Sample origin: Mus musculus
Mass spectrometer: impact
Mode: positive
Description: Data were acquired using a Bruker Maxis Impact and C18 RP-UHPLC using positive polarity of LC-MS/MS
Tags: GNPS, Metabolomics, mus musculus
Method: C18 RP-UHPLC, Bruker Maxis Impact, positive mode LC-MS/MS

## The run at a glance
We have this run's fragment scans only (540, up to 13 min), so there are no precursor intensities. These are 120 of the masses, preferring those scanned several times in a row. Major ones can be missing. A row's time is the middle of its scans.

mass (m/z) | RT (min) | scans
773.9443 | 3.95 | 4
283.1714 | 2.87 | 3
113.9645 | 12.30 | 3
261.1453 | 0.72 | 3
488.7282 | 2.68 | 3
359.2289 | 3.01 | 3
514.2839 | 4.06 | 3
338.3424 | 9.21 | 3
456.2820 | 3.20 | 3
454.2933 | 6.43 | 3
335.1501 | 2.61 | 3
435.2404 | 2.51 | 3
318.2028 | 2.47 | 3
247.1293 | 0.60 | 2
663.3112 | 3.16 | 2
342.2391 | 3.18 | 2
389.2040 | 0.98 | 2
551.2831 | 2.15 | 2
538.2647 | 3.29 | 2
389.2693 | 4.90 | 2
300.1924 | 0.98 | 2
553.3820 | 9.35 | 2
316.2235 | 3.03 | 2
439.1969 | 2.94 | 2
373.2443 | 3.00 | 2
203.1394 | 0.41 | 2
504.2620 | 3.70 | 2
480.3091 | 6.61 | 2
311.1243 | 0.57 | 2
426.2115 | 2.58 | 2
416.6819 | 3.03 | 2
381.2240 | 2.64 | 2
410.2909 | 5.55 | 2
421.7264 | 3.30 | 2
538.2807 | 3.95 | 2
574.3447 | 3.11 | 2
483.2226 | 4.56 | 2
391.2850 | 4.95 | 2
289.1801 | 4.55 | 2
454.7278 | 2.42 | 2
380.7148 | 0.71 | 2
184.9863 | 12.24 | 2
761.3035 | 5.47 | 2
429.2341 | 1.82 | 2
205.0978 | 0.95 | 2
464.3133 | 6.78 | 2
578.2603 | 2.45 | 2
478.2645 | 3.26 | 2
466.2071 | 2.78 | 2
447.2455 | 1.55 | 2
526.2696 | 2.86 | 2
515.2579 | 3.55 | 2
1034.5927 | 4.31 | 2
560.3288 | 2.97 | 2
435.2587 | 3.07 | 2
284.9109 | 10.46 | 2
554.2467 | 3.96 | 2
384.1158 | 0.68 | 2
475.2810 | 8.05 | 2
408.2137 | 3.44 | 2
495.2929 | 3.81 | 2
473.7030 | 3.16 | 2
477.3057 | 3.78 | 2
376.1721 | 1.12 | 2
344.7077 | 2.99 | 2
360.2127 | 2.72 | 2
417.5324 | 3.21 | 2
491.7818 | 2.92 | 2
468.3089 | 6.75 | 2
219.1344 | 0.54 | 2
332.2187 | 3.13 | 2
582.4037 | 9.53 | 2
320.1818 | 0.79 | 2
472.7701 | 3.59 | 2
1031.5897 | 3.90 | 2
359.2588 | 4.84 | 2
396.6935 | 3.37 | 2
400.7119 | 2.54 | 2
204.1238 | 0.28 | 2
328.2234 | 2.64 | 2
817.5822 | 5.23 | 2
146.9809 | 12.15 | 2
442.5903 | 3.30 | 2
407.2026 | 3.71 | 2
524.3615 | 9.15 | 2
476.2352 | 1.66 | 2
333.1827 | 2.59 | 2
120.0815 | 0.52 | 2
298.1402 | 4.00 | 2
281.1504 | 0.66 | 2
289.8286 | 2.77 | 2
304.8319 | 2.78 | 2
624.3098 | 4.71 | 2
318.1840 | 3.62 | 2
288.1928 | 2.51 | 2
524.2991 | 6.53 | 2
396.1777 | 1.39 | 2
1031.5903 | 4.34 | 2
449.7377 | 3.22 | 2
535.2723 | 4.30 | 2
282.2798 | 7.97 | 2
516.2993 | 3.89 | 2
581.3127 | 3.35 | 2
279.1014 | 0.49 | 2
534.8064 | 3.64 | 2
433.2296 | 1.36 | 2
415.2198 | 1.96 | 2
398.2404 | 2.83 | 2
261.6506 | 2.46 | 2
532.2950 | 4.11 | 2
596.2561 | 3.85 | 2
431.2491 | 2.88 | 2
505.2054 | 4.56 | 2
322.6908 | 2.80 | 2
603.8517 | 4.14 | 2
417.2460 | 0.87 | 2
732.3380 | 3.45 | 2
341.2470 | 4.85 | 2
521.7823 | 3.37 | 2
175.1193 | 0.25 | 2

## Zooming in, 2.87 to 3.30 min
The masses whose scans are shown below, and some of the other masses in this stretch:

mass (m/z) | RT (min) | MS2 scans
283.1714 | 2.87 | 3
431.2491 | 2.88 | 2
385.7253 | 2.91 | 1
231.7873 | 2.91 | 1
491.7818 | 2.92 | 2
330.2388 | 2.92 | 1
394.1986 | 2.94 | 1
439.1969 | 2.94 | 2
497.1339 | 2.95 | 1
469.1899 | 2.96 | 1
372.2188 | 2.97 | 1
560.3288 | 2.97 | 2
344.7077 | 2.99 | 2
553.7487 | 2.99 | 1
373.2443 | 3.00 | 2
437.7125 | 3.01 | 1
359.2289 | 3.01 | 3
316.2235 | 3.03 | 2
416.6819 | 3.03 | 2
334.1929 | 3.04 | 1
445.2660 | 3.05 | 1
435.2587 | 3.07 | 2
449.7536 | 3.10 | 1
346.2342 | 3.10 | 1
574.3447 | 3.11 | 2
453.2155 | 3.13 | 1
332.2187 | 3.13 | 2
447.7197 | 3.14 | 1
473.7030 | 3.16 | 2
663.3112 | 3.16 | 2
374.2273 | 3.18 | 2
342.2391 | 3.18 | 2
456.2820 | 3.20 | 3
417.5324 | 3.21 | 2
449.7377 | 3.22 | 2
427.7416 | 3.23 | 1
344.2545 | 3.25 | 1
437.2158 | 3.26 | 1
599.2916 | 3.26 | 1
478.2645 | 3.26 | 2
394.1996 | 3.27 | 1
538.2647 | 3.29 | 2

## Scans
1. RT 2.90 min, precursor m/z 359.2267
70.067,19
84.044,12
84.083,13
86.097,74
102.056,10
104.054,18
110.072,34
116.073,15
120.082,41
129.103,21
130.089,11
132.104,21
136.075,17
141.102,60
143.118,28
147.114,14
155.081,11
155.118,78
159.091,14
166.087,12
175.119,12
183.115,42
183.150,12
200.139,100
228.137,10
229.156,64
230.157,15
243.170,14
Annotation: Low-mass fragments fit 155.118 C8H15N2O+, 143.118 C7H15N2O+, 84.044 C4H6NO+.

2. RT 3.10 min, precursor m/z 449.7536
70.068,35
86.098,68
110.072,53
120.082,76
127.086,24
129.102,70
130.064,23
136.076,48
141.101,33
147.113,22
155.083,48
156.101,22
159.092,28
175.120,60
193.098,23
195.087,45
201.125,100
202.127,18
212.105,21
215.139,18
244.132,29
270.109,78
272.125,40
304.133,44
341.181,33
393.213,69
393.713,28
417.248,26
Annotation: Low-mass fragments fit 159.092 C10H11N2+, 155.083 C7H11N2O2+, 147.113 C6H15N2O2+.

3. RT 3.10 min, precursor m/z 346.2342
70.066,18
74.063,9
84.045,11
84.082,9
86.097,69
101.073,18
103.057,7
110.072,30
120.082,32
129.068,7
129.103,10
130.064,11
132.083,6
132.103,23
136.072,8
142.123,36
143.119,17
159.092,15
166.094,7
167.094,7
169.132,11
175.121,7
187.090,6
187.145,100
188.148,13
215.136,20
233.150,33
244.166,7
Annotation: Tentatively Thr-Leu-Ile, CCC(C)C(NC(=O)C(CC(C)C)NC(=O)C(N)C(C)O)C(=O)O or a related isomer (C16H31N3O5, [M+H]+). (p = 0.52).
Peaks: 244.166 C11H22N3O3+ | 233.150 C10H21N2O4+ | 187.145 C9H19N2O2+ | 159.092 C10H11N2+ | 143.119 C7H15N2O+ | 142.123 C8H16NO+ | 132.103 C6H14NO2+ | 110.072 C5H8N3+ | 86.097 C5H12N+ | 84.045 C4H6NO+

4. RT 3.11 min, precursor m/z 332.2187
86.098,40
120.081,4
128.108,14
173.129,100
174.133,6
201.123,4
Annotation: C15H30N3O5+; most likely C15H29N3O5 as [M+H]+. No structure assigned. (p = 0.98). Likely class: Carboxylic acids and derivatives.
Structure candidates for C15H29N3O5 [M+H]+, most likely first: Ser-Ile-Ile, CCC(C)C(NC(=O)C(NC(=O)C(N)CO)C(C)CC)C(=O)O, p=0.16 | Ser-Ile-Leu, CCC(C)C(NC(=O)C(N)CO)C(=O)NC(CC(C)C)C(=O)O, p=0.10 | Ser-Leu-Leu, CC(C)CC(NC(=O)C(CC(C)C)NC(=O)C(N)CO)C(=O)O, p=0.04 | Ser-Leu-Ile, CCC(C)C(NC(=O)C(CC(C)C)NC(=O)C(N)CO)C(=O)O, p=0.04 | none of these, p=0.66
Peaks: 201.123 C9H17N2O3+ | 173.129 C8H17N2O2+ | 128.108 C7H14NO+ | 86.098 C5H12N+

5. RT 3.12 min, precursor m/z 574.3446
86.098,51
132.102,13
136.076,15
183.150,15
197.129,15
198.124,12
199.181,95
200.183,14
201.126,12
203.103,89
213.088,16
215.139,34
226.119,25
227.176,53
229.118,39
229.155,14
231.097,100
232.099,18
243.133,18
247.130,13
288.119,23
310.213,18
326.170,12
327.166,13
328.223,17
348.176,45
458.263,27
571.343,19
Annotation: Ion formula probably C26H48N5O9+. (p = 0.69).
Peaks: 458.263 C20H36N5O7+ | 348.176 C14H26N3O7+ | 310.213 C16H28N3O3+ | 247.130 C10H19N2O5+ | 243.133 C9H17N5O3+• | 231.097 C9H15N2O5+ | 229.155 C11H21N2O3+ | 229.118 C10H17N2O4+ | 227.176 C12H23N2O2+ | 226.119 C10H16N3O3+ | 215.139 C10H19N2O3+ | 213.088 C9H13N2O4+ | 203.103 C8H15N2O4+ | 199.181 C11H23N2O+ | 198.124 C9H16N3O2+ | 197.129 C10H17N2O2+ | 183.150 C10H19N2O+ | 132.102 C6H14NO2+

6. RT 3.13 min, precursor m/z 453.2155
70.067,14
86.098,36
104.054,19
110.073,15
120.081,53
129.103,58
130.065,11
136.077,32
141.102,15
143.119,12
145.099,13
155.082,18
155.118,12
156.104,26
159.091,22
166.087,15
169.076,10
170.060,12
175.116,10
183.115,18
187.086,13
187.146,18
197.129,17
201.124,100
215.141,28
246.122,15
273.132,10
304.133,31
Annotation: Low-mass fragments fit 155.118 C8H15N2O+, 155.082 C7H11N2O2+, 143.119 C7H15N2O+.

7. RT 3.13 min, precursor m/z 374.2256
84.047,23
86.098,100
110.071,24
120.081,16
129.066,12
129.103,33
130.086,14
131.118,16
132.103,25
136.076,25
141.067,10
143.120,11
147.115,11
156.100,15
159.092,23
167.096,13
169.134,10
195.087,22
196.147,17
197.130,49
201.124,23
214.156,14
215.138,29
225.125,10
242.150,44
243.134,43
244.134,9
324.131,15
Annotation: Low-mass fragments fit 169.134 C9H17N2O+, 159.092 C10H11N2+, 132.103 C6H14NO2+, 129.066 C5H9N2O2+, 110.071 C5H8N3+.

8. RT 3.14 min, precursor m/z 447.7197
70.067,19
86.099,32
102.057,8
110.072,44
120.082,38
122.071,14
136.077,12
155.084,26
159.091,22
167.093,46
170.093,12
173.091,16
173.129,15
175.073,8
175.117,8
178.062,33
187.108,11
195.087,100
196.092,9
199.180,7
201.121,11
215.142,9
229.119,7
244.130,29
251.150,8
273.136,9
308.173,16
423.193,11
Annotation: Low-mass fragments fit 170.093 C7H12N3O2+, 167.093 C7H11N4O+, 122.071 C6H8N3+.

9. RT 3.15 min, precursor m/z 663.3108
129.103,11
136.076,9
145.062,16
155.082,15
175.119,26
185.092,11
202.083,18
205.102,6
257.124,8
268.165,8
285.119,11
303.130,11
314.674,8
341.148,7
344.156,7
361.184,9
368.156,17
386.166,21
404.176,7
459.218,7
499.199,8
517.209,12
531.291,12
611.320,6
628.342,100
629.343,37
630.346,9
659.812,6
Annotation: Low-mass fragments fit 155.082 C7H11N2O2+.

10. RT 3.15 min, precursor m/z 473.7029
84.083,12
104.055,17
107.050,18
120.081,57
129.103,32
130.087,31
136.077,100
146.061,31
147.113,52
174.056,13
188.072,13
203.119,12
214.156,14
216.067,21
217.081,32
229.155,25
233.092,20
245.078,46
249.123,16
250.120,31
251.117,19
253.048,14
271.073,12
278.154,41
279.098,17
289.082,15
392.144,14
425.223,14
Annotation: Low-mass fragments fit 147.113 C6H15N2O2+.

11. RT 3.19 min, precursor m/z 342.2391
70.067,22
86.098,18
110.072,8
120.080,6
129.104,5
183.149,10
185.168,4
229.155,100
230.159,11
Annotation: C17H32N3O4+; most likely C17H31N3O4 as [M+H]+. No structure assigned. A better scan would help confirm this. (p = 0.92).
Structure candidates for C17H31N3O4 [M+H]+, most likely first: diprotin A, CCC(C)C(N)C(=O)N1CCCC1C(=O)NC(C(=O)O)C(C)CC, p=0.18 | Leu-Pro-Ile, CCC(C)C(NC(=O)C1CCCN1C(=O)C(N)CC(C)C)C(=O)O, p=0.06 | Ile-Pro-Leu, CCC(C)C(N)C(=O)N1CCCC1C(=O)NC(CC(C)C)C(=O)O, p=0.05 | Leu-Pro-Leu, CC(C)CC(N)C(=O)N1CCCC1C(=O)NC(CC(C)C)C(=O)O, p=0.03 | none of these, p=0.68
Peaks: 229.155 C11H21N2O3+ | 183.149 C10H19N2O+ | 110.072 C5H8N3+

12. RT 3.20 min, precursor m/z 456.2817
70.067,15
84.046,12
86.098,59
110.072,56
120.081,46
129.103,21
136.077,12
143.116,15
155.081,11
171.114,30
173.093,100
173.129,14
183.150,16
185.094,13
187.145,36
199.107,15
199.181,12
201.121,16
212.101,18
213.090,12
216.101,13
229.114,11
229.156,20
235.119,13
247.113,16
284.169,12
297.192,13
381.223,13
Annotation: C21H38N5O6+; most likely C21H37N5O6 as [M+H]+. No structure assigned. A better scan would help confirm this. (p = 0.92).
Peaks: 297.192 C14H25N4O3+ | 247.113 C18H15O+ | 229.156 C11H21N2O3+ | 216.101 C11H12N4O+• | 213.090 C12H11N3O+• | 199.181 C11H23N2O+ | 199.107 C9H15N2O3+ | 187.145 C9H19N2O2+ | 185.094 C11H11N3+• | 183.150 C10H19N2O+ | 173.129 C8H17N2O2+ | 173.093 C7H13N2O3+ | 155.081 C7H11N2O2+ | 110.072 C5H8N3+ | 86.098 C5H12N+

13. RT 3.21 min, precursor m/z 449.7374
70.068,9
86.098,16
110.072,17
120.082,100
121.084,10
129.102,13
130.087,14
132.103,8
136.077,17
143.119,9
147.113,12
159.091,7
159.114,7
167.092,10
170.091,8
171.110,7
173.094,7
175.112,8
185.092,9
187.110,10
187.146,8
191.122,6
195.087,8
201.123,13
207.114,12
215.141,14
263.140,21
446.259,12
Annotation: Low-mass fragments fit 167.092 C6H15O5+, 159.114 C7H15N2O2+, 147.113 C6H15N2O2+, 130.087 C6H12NO2+, 110.072 C5H8N3+.

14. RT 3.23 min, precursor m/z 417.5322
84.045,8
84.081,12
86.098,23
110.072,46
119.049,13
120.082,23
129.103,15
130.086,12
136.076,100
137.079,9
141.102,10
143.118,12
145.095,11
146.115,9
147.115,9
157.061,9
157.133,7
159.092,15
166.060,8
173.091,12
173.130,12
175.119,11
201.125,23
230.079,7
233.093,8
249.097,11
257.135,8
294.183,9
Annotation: Low-mass fragments fit 159.092 C10H11N2+, 157.061 C6H9N2O3+, 143.118 C7H15N2O+, 84.081 C5H10N+.

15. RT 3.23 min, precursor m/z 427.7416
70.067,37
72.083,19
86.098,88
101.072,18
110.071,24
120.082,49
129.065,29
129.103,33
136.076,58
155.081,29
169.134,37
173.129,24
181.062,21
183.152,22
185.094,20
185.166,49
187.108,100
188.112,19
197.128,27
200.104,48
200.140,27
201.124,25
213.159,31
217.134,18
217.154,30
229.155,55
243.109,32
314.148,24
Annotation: Low-mass fragments fit 173.129 C8H17N2O2+, 169.134 C9H17N2O+, 110.071 C5H8N3+.

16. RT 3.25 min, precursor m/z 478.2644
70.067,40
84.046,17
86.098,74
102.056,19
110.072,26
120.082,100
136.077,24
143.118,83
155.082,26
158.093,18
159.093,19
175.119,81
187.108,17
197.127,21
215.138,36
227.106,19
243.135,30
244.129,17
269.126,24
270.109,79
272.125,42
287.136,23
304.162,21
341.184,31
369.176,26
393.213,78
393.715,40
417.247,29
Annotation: Appears at about the same time as scan 12, and together they fit one molecule, C21H37N5O6, as [M+H]+ there and [M+Na]+ here. The ion is then C21H37N5NaO6+.
Peaks: 417.247 C20H34N4NaO4+ | 393.213 C17H30N4NaO5+ | 369.176 C14H26N4NaO6+ | 304.162 C11H22N5O5+ | 287.136 C11H19N4O5+ | 272.125 C11H18N3O5+ | 270.109 C11H16N3O5+ | 243.135 C11H19N2O4+ | 227.106 C13H13N3O+• | 197.127 C8H18N2NaO2+ | 187.108 C8H15N2O3+ | 175.119 C6H15N4O2+ | 159.093 C10H11N2+ | 158.093 C6H12N3O2+ | 155.082 C7H11N2O2+ | 143.118 C7H15N2O+ | 110.072 C5H8N3+ | 102.056 C4H8NO2+

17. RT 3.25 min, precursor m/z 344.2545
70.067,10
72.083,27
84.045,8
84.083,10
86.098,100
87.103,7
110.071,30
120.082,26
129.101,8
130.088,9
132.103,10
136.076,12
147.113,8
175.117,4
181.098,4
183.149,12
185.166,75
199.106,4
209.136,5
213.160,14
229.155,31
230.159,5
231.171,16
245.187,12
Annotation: C17H34N3O4+; most likely C17H33N3O4 as [M+H]+. No structure assigned. A better scan would help confirm this. (p = 0.71).
Structure candidates for C17H33N3O4 [M+H]+, most likely first: Leu-Val-Ile, CCC(C)C(NC(=O)C(NC(=O)C(N)CC(C)C)C(C)C)C(=O)O, p=0.15 | Ile-Val-Leu, CCC(C)C(N)C(=O)NC(C(=O)NC(CC(C)C)C(=O)O)C(C)C, p=0.05 | Leu-Val-Leu, CC(C)CC(N)C(=O)NC(C(=O)NC(CC(C)C)C(=O)O)C(C)C, p=0.04 | Val-Ile-Ile, CCC(C)C(NC(=O)C(NC(=O)C(N)C(C)C)C(C)CC)C(=O)O, p=0.04 | none of these, p=0.72
Peaks: 245.187 C12H25N2O3+ | 231.171 C11H23N2O3+ | 229.155 C11H21N2O3+ | 213.160 C11H21N2O2+ | 185.166 C10H21N2O+ | 183.149 C10H19N2O+ | 181.098 C9H13N2O2+ | 147.113 C6H15N2O2+ | 132.103 C6H14NO2+ | 110.071 C5H8N3+ | 84.045 C4H6NO+

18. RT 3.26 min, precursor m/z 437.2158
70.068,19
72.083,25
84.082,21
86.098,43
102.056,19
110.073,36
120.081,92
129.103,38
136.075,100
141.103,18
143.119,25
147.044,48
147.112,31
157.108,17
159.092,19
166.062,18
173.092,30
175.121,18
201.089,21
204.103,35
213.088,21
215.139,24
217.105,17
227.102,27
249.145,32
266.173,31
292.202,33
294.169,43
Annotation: Low-mass fragments fit 173.092 C7H13N2O3+, 159.092 C10H11N2+, 143.119 C7H15N2O+, 102.056 C4H8NO2+.

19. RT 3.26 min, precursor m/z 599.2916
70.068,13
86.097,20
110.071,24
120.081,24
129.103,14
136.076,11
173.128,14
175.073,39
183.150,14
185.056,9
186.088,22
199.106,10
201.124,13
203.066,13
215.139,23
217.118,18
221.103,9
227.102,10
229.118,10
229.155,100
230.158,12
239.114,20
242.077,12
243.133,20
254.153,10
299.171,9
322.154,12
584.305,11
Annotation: Low-mass fragments fit 110.071 C5H8N3+.

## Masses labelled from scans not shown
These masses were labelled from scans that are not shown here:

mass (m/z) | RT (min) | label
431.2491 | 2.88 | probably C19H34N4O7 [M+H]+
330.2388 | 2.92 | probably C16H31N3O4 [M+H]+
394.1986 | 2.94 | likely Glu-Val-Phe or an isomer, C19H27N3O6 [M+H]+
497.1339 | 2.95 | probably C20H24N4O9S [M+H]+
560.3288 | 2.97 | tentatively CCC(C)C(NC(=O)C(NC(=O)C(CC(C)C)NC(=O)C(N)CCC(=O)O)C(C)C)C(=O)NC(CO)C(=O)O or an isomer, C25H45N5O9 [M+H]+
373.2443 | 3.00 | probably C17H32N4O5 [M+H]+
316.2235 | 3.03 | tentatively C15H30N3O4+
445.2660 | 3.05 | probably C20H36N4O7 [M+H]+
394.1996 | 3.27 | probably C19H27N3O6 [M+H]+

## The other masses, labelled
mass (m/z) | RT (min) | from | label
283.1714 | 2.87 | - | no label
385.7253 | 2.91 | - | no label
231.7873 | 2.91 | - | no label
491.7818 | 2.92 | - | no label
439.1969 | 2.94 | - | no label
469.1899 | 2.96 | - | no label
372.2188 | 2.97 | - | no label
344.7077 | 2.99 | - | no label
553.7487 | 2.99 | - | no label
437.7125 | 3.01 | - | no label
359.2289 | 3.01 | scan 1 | no label
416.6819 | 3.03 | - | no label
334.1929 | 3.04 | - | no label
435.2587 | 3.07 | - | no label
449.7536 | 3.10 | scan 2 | no label
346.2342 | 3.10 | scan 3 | tentatively Thr-Leu-Ile or an isomer, C16H31N3O5 [M+H]+
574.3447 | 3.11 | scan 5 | tentatively C26H48N5O9+
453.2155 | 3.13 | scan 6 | no label
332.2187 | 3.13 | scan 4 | probably C15H29N3O5 [M+H]+
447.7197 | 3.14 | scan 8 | no label
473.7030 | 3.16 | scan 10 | no label
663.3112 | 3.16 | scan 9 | no label
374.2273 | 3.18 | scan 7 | no label
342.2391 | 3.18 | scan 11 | probably C17H31N3O4 [M+H]+
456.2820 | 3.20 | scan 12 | probably C21H37N5O6 [M+H]+
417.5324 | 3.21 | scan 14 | no label
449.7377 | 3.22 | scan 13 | no label
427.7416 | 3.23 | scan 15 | no label
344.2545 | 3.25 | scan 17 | probably C17H33N3O4 [M+H]+
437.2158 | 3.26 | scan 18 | no label
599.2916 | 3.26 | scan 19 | no label
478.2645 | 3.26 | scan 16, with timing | probably [M+Na]+ of the molecule that gives 456.2820 (C21H37N5O6)
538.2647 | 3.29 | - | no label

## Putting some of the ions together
- At 3.20 min, 2 masses probably come from one molecule, C21H37N5O6: 456.2820 [M+H]+ and 478.2645 [M+Na]+.